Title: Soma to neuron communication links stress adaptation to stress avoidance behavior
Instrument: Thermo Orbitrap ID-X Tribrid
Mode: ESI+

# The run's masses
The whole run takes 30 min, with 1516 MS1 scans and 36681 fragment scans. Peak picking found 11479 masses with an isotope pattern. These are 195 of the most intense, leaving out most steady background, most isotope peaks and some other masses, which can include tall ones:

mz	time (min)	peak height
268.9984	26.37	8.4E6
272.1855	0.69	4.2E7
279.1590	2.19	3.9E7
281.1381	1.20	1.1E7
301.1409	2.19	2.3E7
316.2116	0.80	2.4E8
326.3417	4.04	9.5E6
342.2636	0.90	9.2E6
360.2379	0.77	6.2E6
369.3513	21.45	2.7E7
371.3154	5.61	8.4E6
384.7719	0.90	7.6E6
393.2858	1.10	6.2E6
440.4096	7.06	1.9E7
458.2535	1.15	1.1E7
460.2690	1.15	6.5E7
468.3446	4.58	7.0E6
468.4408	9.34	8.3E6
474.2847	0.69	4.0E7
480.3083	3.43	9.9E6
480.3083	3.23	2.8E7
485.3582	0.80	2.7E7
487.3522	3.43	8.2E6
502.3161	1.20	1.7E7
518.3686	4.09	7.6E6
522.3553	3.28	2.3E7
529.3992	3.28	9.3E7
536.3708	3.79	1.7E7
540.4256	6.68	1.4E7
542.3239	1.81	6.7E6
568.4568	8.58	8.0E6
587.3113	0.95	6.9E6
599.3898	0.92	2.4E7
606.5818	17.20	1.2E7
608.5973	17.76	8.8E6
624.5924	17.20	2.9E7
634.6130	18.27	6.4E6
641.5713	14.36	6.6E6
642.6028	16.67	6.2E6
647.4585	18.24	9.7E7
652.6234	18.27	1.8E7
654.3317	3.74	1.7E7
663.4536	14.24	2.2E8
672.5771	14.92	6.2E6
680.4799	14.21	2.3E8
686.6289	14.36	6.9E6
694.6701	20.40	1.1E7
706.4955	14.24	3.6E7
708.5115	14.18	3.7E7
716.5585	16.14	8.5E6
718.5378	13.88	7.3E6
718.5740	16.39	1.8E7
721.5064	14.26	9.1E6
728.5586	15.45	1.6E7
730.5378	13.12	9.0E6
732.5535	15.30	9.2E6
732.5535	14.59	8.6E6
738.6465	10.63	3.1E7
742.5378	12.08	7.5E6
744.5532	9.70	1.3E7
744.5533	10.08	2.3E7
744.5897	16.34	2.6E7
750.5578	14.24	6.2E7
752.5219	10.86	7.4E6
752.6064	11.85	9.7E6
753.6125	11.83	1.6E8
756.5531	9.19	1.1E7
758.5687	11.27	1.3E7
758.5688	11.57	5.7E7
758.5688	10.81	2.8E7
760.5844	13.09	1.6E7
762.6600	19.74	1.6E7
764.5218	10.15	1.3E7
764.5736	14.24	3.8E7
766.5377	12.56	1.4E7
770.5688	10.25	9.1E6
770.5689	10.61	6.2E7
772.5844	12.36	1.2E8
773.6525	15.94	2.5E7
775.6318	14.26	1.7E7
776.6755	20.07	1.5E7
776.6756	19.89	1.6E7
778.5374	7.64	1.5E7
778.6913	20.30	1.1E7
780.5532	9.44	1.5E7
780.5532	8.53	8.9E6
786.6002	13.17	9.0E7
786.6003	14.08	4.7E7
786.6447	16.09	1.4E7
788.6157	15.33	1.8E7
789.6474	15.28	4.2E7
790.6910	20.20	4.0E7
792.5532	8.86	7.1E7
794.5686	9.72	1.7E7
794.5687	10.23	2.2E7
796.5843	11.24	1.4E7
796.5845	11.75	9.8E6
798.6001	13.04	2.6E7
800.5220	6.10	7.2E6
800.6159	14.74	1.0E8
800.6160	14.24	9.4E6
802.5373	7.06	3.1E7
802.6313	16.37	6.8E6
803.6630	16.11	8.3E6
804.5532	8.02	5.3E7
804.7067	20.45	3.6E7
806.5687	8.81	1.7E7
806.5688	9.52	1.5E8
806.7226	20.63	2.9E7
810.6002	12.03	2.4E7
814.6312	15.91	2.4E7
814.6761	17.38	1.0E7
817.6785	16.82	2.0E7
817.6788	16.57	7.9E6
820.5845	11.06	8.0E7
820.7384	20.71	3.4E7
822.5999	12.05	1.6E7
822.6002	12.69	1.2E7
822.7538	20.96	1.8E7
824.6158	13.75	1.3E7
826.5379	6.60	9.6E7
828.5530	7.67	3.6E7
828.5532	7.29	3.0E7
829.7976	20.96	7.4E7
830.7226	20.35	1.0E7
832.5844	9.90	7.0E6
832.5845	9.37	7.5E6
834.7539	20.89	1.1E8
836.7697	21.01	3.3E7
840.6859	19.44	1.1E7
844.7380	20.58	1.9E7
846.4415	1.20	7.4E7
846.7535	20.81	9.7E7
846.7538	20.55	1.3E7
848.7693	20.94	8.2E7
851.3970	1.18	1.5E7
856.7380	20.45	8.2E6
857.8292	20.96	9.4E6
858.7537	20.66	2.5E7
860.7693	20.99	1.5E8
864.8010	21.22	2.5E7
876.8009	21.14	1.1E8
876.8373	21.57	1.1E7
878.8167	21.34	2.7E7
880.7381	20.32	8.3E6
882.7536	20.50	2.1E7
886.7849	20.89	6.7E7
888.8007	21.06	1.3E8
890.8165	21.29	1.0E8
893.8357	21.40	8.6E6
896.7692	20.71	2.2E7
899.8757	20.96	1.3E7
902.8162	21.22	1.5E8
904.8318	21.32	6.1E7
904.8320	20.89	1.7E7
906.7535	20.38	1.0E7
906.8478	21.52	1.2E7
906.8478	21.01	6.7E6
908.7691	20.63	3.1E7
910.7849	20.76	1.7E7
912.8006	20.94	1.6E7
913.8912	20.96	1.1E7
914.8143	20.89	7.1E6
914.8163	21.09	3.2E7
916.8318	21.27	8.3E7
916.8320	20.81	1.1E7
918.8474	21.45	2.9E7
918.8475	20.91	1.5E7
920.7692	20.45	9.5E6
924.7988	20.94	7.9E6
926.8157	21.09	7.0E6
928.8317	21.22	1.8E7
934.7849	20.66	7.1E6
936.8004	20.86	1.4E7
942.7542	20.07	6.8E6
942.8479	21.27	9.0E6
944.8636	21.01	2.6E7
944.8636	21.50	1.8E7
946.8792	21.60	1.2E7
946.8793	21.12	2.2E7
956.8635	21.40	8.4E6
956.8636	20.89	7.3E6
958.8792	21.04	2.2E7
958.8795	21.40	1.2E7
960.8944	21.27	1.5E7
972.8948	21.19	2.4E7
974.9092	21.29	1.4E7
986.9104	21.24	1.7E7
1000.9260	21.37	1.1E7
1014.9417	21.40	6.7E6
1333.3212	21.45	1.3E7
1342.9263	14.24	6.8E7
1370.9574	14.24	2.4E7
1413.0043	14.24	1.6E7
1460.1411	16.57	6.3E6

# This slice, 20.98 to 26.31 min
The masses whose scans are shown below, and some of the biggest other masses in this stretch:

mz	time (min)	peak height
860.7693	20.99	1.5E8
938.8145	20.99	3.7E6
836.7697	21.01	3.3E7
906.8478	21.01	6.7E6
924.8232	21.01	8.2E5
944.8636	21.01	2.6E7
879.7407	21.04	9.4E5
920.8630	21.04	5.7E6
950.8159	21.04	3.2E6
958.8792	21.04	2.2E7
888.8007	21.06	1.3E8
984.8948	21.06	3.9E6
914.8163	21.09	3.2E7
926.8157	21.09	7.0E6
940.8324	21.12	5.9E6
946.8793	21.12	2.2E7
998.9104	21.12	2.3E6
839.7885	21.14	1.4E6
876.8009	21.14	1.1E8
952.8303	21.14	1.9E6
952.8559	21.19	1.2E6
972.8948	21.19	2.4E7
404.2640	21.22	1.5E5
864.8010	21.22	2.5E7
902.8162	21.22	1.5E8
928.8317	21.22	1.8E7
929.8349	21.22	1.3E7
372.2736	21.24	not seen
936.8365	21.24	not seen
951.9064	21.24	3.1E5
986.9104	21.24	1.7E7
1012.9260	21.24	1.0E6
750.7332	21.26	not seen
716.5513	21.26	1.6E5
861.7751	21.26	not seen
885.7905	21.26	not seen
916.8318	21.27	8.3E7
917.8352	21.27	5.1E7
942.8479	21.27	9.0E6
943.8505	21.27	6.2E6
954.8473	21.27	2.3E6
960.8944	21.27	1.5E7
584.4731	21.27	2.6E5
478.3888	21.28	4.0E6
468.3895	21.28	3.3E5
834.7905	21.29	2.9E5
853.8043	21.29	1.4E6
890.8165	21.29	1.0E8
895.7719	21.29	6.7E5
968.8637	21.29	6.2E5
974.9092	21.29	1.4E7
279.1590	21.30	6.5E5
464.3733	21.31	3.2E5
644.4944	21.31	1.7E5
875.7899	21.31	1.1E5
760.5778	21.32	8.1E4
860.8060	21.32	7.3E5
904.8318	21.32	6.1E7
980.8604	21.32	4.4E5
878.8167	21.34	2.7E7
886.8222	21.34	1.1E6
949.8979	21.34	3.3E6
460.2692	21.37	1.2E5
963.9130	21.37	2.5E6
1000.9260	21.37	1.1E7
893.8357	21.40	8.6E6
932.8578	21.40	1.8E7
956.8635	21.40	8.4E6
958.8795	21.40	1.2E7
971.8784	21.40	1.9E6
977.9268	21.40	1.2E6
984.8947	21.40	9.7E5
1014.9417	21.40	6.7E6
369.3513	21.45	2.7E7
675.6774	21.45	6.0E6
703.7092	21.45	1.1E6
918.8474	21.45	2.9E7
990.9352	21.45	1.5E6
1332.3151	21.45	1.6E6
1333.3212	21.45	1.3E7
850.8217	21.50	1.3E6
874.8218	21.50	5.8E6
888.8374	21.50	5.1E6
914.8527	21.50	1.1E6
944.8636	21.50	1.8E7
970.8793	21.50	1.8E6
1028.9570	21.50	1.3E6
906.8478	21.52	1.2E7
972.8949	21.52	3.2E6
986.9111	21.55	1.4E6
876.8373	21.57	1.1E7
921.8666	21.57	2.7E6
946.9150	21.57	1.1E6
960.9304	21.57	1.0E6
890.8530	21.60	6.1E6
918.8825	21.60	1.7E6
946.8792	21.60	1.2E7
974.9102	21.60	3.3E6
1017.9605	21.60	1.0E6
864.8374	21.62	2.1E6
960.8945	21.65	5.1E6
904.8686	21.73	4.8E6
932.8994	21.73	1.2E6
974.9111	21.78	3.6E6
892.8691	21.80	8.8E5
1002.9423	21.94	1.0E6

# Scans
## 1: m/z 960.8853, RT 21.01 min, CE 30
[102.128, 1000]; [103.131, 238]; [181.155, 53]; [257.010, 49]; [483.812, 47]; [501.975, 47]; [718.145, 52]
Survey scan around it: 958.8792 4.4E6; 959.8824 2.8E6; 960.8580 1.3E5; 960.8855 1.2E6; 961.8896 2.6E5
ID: Best ion formula, uncertain: C61H116NO6+. The selected precursor is its M+2 isotope peak. (p = 0.82)

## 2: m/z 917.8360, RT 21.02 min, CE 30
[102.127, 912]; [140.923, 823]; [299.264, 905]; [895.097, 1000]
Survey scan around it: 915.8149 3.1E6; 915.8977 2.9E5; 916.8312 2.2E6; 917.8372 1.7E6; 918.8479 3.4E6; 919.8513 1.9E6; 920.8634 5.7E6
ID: The ion is C58H110NO6+. The selected precursor is its M+1 isotope peak.

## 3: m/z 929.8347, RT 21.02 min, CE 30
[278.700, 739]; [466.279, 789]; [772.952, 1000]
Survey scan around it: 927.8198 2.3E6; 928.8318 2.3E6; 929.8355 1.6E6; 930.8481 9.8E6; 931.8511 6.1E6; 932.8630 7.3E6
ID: The ion is C59H110NO6+. The selected precursor is its M+1 isotope peak.

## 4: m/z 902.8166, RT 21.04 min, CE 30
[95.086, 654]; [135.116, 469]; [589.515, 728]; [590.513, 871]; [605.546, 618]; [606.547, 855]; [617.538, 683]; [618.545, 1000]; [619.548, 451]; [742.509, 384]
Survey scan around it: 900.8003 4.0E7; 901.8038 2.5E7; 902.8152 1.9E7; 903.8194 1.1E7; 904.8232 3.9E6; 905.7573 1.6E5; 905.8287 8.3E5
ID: The ion is C57H108NO6+. (p = 0.98).
Fragment ions:
  m/z 618.545 C39H72NO4+
  m/z 617.538 C39H71NO4+•
  m/z 590.513 C37H68NO4+
  m/z 135.116 C10H15+
  m/z 95.086 C7H11+

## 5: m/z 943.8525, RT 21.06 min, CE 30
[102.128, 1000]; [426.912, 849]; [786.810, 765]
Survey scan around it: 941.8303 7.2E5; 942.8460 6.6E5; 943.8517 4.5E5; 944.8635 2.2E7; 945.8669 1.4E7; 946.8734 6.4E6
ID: Best ion formula, uncertain: C60H112NO6+. The selected precursor is its M+1 isotope peak.

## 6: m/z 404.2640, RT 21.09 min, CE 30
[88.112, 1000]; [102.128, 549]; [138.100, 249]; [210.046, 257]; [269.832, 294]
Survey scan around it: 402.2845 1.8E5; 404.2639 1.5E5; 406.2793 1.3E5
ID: Best ion formula, uncertain: C20H38NO7+. This scan alone may not settle the call. (p = 0.88).
Fragment ions:
  m/z 102.128 C6H16N+
  m/z 88.112 C5H14N+

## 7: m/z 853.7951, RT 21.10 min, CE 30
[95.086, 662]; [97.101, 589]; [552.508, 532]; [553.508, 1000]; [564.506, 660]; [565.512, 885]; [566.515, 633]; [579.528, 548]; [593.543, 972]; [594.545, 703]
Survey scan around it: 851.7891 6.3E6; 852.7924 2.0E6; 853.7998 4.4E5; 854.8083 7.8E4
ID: Best ion formula, uncertain: C52H105N2O6+. Another ion of the same compound would help confirm this.

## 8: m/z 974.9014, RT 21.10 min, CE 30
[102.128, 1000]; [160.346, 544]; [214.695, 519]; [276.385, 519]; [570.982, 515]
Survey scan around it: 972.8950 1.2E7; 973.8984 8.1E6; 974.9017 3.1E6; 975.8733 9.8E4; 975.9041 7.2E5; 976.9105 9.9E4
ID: Best ion formula, uncertain: C62H118NO6+. The selected precursor is its M+2 isotope peak.

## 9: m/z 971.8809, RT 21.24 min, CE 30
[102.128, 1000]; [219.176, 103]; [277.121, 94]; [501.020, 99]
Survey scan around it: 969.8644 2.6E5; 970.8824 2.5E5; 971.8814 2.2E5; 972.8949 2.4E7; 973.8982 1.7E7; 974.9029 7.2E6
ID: The ion is C62H116NO6+. The selected precursor is its M+1 isotope peak. (p = 0.98)

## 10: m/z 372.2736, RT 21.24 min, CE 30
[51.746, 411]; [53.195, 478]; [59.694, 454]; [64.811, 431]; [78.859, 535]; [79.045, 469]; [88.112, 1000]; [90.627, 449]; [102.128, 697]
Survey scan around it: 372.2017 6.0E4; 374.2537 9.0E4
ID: Best ion formula, uncertain: C20H38NO5+. This scan alone may not settle the call. Some main peaks are unassigned, so the spectrum may be mixed.

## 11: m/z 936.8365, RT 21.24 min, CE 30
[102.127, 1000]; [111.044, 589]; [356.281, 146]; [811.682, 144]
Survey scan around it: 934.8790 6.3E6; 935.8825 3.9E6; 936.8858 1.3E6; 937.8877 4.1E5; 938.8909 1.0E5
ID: Best ion formula, uncertain: C61H110NO5+. Another ion of the same compound would help confirm this. (p = 0.80).
Fragment ions:
  m/z 111.044 C6H7O2+
  m/z 102.127 C6H16N+

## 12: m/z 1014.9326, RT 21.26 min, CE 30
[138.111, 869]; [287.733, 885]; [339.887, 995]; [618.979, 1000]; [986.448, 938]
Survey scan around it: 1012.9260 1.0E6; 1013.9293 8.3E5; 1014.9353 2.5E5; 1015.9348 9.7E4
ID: Best ion formula, uncertain: C65H122NO6+. The selected precursor is its M+2 isotope peak.

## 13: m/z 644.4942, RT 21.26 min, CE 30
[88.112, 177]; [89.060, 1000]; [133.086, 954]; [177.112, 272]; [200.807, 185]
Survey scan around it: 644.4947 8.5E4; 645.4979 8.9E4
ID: Small ions: 133.086 C6H13O3+, 89.060 C4H9O2+, 88.112 C5H14N+. Commonly read as 133.086 (polyethylene glycol unit), 89.060 (polyethylene glycol unit), though other structures fit.

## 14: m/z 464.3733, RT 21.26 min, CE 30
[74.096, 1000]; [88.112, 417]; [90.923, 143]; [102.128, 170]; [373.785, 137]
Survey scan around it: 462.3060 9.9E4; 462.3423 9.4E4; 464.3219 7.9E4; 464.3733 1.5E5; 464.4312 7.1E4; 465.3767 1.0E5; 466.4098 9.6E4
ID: Small ions: 88.112 C5H14N+, 74.096 C4H12N+. The spectrum may be mixed.

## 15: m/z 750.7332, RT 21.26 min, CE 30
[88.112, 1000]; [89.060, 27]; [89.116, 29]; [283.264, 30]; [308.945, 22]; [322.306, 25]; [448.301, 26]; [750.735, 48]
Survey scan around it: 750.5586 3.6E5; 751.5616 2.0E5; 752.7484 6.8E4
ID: Small ions: 88.112 C5H14N+. Ranked ion formulas (unconfirmed): C48H96NO4+, score 0.37.

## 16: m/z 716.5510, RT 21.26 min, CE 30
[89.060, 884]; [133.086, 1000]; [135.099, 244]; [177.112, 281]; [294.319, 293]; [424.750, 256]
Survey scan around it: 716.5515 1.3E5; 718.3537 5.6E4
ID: Tentatively CCCCCCCCCCCCCCOCCOCCOCCOCCOCCOCCOCCOCCOCCOCCOCCO or a related isomer (C36H74O12, [M+NH4]+). (p = 0.51). Likely class: Organooxygen compounds.
Fragment ions:
  m/z 177.112 C8H17O4+
  m/z 133.086 C6H13O3+
  m/z 89.060 C4H9O2+

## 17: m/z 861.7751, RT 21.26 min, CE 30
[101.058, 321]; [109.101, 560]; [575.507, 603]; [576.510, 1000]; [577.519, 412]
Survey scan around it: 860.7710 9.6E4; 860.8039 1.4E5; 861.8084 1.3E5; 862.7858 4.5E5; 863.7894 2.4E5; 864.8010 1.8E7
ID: Best ion formula, uncertain: C54H102NO6+.

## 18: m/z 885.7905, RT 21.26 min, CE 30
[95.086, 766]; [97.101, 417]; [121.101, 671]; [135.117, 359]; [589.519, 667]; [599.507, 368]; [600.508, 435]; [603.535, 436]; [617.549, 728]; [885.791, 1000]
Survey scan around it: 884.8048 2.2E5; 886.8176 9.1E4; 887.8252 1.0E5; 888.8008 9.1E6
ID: Best ion formula, uncertain: C57H105O6+.
Fragment ions:
  m/z 885.791 C57H105O6+ precursor
  m/z 617.549 C40H73O4+
  m/z 603.535 C39H71O4+
  m/z 589.519 C38H69O4+
  m/z 135.117 C10H15+
  m/z 121.101 C9H13+
  m/z 97.101 C7H13+
  m/z 95.086 C7H11+

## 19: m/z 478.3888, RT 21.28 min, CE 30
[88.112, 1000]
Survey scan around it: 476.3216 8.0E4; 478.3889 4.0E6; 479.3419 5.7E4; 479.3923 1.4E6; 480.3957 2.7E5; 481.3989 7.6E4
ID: The ion is C29H52NO4+. This scan alone may not settle the call. (p = 0.92).
Fragment ions:
  m/z 88.112 C5H14N+

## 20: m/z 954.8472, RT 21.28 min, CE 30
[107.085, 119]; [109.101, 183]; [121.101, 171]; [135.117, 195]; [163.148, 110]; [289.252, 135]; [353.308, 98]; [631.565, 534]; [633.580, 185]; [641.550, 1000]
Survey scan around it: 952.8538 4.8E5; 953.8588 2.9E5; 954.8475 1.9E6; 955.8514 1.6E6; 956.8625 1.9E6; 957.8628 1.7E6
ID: Ion C61H112NO6+, likely [M+NH4]+ of C61H108O6; structure open. (p = 0.99).
Fragment ions:
  m/z 641.550 C42H73O4+
  m/z 633.580 C41H77O4+
  m/z 631.565 C41H75O4+
  m/z 289.252 C20H33O+
  m/z 163.148 C12H19+
  m/z 135.117 C10H15+
  m/z 121.101 C9H13+
  m/z 109.101 C8H13+
  m/z 107.085 C8H11+

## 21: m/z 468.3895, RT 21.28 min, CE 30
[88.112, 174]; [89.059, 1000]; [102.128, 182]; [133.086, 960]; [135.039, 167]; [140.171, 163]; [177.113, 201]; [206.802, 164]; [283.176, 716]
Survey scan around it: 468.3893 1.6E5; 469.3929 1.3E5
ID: Small ions: 133.086 C6H13O3+, 89.059 C4H9O2+, 88.112 C5H14N+. Commonly read as 133.086 (polyethylene glycol unit), 89.059 (polyethylene glycol unit), though other structures fit.

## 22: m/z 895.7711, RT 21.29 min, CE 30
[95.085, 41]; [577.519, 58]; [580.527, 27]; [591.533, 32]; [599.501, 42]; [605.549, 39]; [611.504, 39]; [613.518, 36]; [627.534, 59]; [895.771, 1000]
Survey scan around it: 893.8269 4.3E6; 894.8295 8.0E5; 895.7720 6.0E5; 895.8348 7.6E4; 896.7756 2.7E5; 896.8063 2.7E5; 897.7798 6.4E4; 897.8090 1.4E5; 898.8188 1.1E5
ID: Best ion formula, uncertain: C56H104NaO6+.
Fragment ions:
  m/z 895.771 C56H104NaO6+ precursor
  m/z 627.534 C41H71O4+
  m/z 613.518 C40H69O4+
  m/z 605.549 C39H73O4+
  m/z 577.519 C37H69O4+
  m/z 95.085 C7H11+

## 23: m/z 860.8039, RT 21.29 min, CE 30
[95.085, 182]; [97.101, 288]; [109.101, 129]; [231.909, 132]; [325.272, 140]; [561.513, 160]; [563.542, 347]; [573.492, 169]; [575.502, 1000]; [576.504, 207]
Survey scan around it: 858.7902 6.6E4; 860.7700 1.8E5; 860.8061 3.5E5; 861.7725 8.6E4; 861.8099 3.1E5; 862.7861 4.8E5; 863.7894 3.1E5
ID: Ion C55H106NO5+, likely [M+NH4]+ of C55H102O5; structure open. This scan alone may not settle the call. (p = 0.82).
Fragment ions:
  m/z 575.502 C37H67O4+
  m/z 325.272 C20H37O3+
  m/z 109.101 C8H13+
  m/z 97.101 C7H13+
  m/z 95.085 C7H11+

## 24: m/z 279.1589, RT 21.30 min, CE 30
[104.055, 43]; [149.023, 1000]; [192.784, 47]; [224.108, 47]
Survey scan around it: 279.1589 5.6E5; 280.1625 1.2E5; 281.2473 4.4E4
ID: Ion C16H23O4+, likely [M+H]+ of C16H22O4; structure open. (p = 0.73).
Ranked candidates for C16H22O4 [M+H]+:
  0.26 Diisobutyl phthalate, CC(C)COC(=O)c1ccccc1C(=O)OCC(C)C
  0.07 Octyl hydrogen phthalate, CCCCCCCCOC(=O)c1ccccc1C(=O)O
  0.07 Dibutyl phthalate, CCCCOC(=O)c1ccccc1C(=O)OCCCC
  0.05 MEHP, CCCCC(CC)COC(=O)c1ccccc1C(=O)O
  0.55 not listed
Fragment ions:
  m/z 149.023 C8H5O3+

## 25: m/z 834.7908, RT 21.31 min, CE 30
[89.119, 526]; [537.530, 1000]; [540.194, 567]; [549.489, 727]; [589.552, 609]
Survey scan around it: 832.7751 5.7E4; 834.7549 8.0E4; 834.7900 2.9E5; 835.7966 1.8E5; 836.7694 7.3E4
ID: Best ion formula, uncertain: C53H104NO5+. This scan alone may not settle the call.

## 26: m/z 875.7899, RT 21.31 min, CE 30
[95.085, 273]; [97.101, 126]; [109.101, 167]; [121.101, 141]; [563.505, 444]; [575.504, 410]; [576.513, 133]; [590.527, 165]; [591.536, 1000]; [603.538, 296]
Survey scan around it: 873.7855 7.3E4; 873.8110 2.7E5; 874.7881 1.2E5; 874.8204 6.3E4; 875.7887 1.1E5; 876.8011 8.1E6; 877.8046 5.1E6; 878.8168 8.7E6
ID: The ion is C55H104NO6+. The selected precursor is its M+1 isotope peak.

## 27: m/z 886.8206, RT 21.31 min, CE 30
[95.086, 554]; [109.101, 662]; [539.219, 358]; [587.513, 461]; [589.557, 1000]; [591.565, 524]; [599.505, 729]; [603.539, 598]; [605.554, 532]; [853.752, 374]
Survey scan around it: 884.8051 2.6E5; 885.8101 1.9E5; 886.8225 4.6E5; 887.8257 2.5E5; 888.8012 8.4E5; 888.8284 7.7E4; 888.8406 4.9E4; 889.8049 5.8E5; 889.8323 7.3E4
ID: The ion is C57H108NO5+. Another ion of the same compound would help confirm this. Some main peaks are unassigned, so the spectrum may be mixed.

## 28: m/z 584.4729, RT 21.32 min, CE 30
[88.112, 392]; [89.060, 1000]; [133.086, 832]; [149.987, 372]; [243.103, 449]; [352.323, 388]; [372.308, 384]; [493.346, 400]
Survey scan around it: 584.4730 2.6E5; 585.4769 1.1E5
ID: Best ion formula, uncertain: C30H66NO9+. (p = 0.69).
Fragment ions:
  m/z 133.086 C6H13O3+
  m/z 89.060 C4H9O2+

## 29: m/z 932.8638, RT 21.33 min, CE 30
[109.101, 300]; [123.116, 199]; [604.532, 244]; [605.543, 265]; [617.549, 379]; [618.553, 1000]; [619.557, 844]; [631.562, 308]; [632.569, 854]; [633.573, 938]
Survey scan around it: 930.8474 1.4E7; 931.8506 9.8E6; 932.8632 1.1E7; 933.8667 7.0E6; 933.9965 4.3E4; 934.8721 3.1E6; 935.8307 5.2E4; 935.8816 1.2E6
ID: The ion is C59H114NO6+.

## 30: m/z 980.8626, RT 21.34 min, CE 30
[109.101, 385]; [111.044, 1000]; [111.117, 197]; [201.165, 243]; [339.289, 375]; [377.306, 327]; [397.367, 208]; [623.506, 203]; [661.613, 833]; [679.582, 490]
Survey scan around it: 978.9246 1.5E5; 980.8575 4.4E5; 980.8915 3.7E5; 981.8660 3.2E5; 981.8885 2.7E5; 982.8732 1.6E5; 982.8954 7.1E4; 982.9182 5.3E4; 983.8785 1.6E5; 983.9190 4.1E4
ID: The ion is C63H114NO6+. (p = 0.99).
Fragment ions:
  m/z 661.613 C43H81O4+
  m/z 397.367 C25H49O3+
  m/z 377.306 C27H39N+•
  m/z 339.289 C21H39O3+
  m/z 111.117 C8H15+
  m/z 111.044 C6H7O2+
  m/z 109.101 C8H13+

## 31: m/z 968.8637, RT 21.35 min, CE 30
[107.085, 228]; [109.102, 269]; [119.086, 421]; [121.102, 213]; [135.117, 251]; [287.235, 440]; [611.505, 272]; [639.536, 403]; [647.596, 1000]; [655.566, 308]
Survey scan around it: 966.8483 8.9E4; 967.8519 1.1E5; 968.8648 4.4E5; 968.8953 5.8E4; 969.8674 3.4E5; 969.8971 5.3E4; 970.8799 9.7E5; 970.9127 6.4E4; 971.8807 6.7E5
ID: [M+NH4]+ of TG 59:5, C62H110O6 (rule-based lipid annotation).
Fragment ions:
  m/z 655.566 C43H75O4+
  m/z 647.596 C42H79O4+
  m/z 135.117 C10H15+
  m/z 121.102 C9H13+
  m/z 119.086 C9H11+
  m/z 109.102 C8H13+
  m/z 107.085 C8H11+

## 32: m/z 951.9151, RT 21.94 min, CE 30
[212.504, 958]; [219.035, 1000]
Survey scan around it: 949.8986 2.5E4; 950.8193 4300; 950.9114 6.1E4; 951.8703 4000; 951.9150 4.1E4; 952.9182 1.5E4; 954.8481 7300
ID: Best ion formula, uncertain: C60H120NO6+. The selected precursor is its M+1 isotope peak.

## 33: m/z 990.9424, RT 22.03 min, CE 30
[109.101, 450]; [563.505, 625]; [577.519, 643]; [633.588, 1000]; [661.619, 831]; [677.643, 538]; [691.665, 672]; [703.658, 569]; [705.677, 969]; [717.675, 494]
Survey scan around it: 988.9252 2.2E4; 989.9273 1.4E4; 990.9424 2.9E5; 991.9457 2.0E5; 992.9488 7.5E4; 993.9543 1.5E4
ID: Level 3: TG 60:1 | C63H120O6 | [M+NH4]+.
Fragment ions:
  m/z 717.675 C47H89O4+
  m/z 703.658 C46H87O4+
  m/z 677.643 C44H85O4+
  m/z 577.519 C37H69O4+
  m/z 109.101 C8H13+

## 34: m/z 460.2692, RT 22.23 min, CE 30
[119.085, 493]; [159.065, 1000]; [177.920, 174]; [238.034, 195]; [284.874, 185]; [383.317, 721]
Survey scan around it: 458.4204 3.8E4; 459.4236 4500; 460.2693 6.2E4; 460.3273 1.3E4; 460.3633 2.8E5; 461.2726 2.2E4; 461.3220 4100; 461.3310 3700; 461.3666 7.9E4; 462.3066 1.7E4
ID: Small ions: 159.065 C7H11O4+, 119.085 C9H11+. The spectrum may be mixed.

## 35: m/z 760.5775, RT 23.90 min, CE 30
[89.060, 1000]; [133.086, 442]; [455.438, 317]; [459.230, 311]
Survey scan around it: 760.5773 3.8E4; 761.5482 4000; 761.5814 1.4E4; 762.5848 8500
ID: Ion C38H82NO13+, likely [M+NH4]+ of C38H78O13; structure open. (p = 0.72).
Ranked candidates for C38H78O13 [M+NH4]+:
  0.18 CCCCCCCCCCCCCCOCCOCCOCCOCCOCCOCCOCCOCCOCCOCCOCCOCCO
  0.04 CCCCCCCCOCCOCCOCCOCCOCCOCCOCCOCCOCCOCCOCCOCCOCCCCCC
  0.04 CCCCCCCOCCOCCOCCOCCOCCOCCOCCOCCOCCOCCOCCOCCOCCCCCCC
  0.74 not listed
Fragment ions:
  m/z 133.086 C6H13O3+
  m/z 89.060 C4H9O2+

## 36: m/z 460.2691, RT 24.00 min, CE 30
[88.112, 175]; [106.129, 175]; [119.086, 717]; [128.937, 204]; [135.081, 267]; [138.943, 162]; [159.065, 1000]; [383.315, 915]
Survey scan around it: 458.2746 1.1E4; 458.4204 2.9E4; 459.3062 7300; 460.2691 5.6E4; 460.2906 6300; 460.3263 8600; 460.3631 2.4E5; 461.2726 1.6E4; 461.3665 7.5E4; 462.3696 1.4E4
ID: Small ions: 159.065 C7H11O4+, 119.086 C9H11+, 88.112 C5H14N+. The spectrum may be mixed.

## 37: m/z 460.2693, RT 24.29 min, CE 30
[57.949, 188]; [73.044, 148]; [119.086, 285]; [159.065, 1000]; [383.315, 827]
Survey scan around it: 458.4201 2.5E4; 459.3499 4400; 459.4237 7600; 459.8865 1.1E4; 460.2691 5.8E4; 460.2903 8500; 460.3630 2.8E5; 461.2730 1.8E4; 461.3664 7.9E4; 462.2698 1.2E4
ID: Small ions: 159.065 C7H11O4+, 119.086 C9H11+. The spectrum may be mixed.

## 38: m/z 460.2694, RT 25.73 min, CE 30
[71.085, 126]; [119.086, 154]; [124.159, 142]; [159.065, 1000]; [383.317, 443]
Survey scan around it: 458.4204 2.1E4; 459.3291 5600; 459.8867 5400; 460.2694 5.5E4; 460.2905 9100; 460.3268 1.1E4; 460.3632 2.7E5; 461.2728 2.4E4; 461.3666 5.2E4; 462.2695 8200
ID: Small ions: 159.065 C7H11O4+, 119.086 C9H11+, 71.085 C5H11+. The spectrum may be mixed.

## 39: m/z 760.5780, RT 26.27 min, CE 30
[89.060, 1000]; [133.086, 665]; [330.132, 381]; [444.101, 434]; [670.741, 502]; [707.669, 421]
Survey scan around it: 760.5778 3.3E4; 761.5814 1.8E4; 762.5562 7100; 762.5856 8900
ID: Best ion formula, uncertain: C38H82NO13+.

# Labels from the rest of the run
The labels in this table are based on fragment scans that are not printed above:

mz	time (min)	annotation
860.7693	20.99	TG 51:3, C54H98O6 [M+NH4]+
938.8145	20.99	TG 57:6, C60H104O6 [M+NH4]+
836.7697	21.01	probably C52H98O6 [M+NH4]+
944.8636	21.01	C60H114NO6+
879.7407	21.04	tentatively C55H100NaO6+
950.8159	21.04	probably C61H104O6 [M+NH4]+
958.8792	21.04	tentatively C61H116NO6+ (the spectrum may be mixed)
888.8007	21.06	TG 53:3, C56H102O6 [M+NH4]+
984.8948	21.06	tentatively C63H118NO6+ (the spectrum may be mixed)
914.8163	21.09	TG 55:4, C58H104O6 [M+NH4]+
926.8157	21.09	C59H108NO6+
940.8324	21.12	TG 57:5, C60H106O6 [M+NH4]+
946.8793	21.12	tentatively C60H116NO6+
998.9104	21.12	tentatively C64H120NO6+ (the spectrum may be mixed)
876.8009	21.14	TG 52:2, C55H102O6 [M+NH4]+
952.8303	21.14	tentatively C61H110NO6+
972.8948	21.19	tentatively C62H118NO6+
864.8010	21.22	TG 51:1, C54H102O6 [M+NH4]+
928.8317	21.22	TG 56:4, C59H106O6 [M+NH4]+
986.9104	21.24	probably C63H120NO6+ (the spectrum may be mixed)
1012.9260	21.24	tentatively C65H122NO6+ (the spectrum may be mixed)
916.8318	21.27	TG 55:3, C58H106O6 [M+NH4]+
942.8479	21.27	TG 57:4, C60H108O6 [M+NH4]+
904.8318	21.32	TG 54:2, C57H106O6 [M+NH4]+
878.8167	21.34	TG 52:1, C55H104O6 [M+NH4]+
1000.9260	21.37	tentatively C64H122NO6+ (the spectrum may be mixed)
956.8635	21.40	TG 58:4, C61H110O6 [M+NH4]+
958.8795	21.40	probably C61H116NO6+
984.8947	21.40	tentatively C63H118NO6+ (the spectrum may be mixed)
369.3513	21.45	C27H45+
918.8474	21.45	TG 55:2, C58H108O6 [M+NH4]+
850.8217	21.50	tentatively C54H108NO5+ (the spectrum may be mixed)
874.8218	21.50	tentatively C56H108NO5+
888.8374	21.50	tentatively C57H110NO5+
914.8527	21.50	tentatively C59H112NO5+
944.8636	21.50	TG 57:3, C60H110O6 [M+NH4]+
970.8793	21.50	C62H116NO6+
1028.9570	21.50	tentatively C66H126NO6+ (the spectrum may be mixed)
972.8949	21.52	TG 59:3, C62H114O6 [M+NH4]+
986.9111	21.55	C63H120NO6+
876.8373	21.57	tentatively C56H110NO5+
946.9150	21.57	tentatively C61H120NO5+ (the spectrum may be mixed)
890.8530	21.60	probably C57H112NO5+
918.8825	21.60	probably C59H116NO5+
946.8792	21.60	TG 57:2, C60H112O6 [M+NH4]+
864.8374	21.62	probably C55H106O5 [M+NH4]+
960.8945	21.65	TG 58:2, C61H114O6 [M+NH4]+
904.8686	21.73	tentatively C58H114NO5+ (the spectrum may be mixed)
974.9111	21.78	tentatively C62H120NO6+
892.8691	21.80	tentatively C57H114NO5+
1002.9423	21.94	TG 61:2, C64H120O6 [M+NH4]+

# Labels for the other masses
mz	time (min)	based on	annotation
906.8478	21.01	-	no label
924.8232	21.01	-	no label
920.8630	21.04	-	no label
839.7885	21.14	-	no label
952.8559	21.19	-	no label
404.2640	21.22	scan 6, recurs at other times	tentatively C20H38NO7+ (perhaps background, or a peak's tail)
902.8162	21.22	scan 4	C57H108NO6+
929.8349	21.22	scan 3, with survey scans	probably an isotope peak of 928.8317
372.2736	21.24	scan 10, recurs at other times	tentatively C20H38NO5+ (the spectrum may be mixed) (not in the survey scan, so doubtful) (perhaps background, or a peak's tail)
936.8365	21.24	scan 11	tentatively C61H110NO5+ (not in the survey scan, so doubtful)
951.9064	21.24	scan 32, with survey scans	probably an isotope peak of 949.8979
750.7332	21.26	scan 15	no label
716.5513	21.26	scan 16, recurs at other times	tentatively CCCCCCCCCCCCCCOCCOCCOCCOCCOCCOCCOCCOCCOCCOCCOCCO or an isomer, C36H74O12 [M+NH4]+, usually a lab contaminant (perhaps background, or a peak's tail)
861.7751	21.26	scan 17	perhaps an isotope peak of C54H102NO6+ (not in the survey scan, so doubtful)
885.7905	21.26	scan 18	tentatively C57H105O6+ (not in the survey scan, so doubtful)
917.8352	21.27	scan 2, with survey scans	probably an isotope peak of 916.8318
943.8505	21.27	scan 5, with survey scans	probably an isotope peak of 942.8479
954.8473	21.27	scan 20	probably C61H108O6 [M+NH4]+
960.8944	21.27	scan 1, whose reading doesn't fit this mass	no label
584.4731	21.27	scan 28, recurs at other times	tentatively C30H66NO9+ (perhaps background, or a peak's tail)
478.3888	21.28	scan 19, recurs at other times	probably C29H52NO4+ (perhaps background, or a peak's tail)
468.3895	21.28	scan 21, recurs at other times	no label (perhaps background, or a peak's tail)
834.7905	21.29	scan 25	tentatively C53H104NO5+
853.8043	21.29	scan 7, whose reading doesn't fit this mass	no label
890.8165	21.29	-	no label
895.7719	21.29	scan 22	tentatively C56H104NaO6+
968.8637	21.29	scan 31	TG 59:5, C62H110O6 [M+NH4]+
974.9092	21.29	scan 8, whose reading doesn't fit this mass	no label
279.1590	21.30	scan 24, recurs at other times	probably C16H22O4 [M+H]+ (perhaps background, or a peak's tail)
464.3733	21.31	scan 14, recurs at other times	no label (perhaps background, or a peak's tail)
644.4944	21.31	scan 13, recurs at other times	no label (perhaps background, or a peak's tail)
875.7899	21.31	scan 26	perhaps an isotope peak of C55H104NO6+
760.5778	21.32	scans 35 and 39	probably C38H78O13 [M+NH4]+
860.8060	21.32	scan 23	probably C55H102O5 [M+NH4]+
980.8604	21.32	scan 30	C63H114NO6+
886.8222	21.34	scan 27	probably C57H108NO5+ (the spectrum may be mixed)
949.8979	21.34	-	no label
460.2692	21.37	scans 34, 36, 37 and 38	no label
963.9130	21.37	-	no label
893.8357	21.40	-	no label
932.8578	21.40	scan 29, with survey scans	probably an isotope peak of 930.8475, and not the ion that its scan alone suggests
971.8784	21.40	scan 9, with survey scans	probably an isotope peak of 970.8793
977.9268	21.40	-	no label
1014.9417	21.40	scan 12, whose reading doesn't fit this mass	no label
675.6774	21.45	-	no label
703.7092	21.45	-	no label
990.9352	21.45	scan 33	TG 60:1, C63H120O6 [M+NH4]+
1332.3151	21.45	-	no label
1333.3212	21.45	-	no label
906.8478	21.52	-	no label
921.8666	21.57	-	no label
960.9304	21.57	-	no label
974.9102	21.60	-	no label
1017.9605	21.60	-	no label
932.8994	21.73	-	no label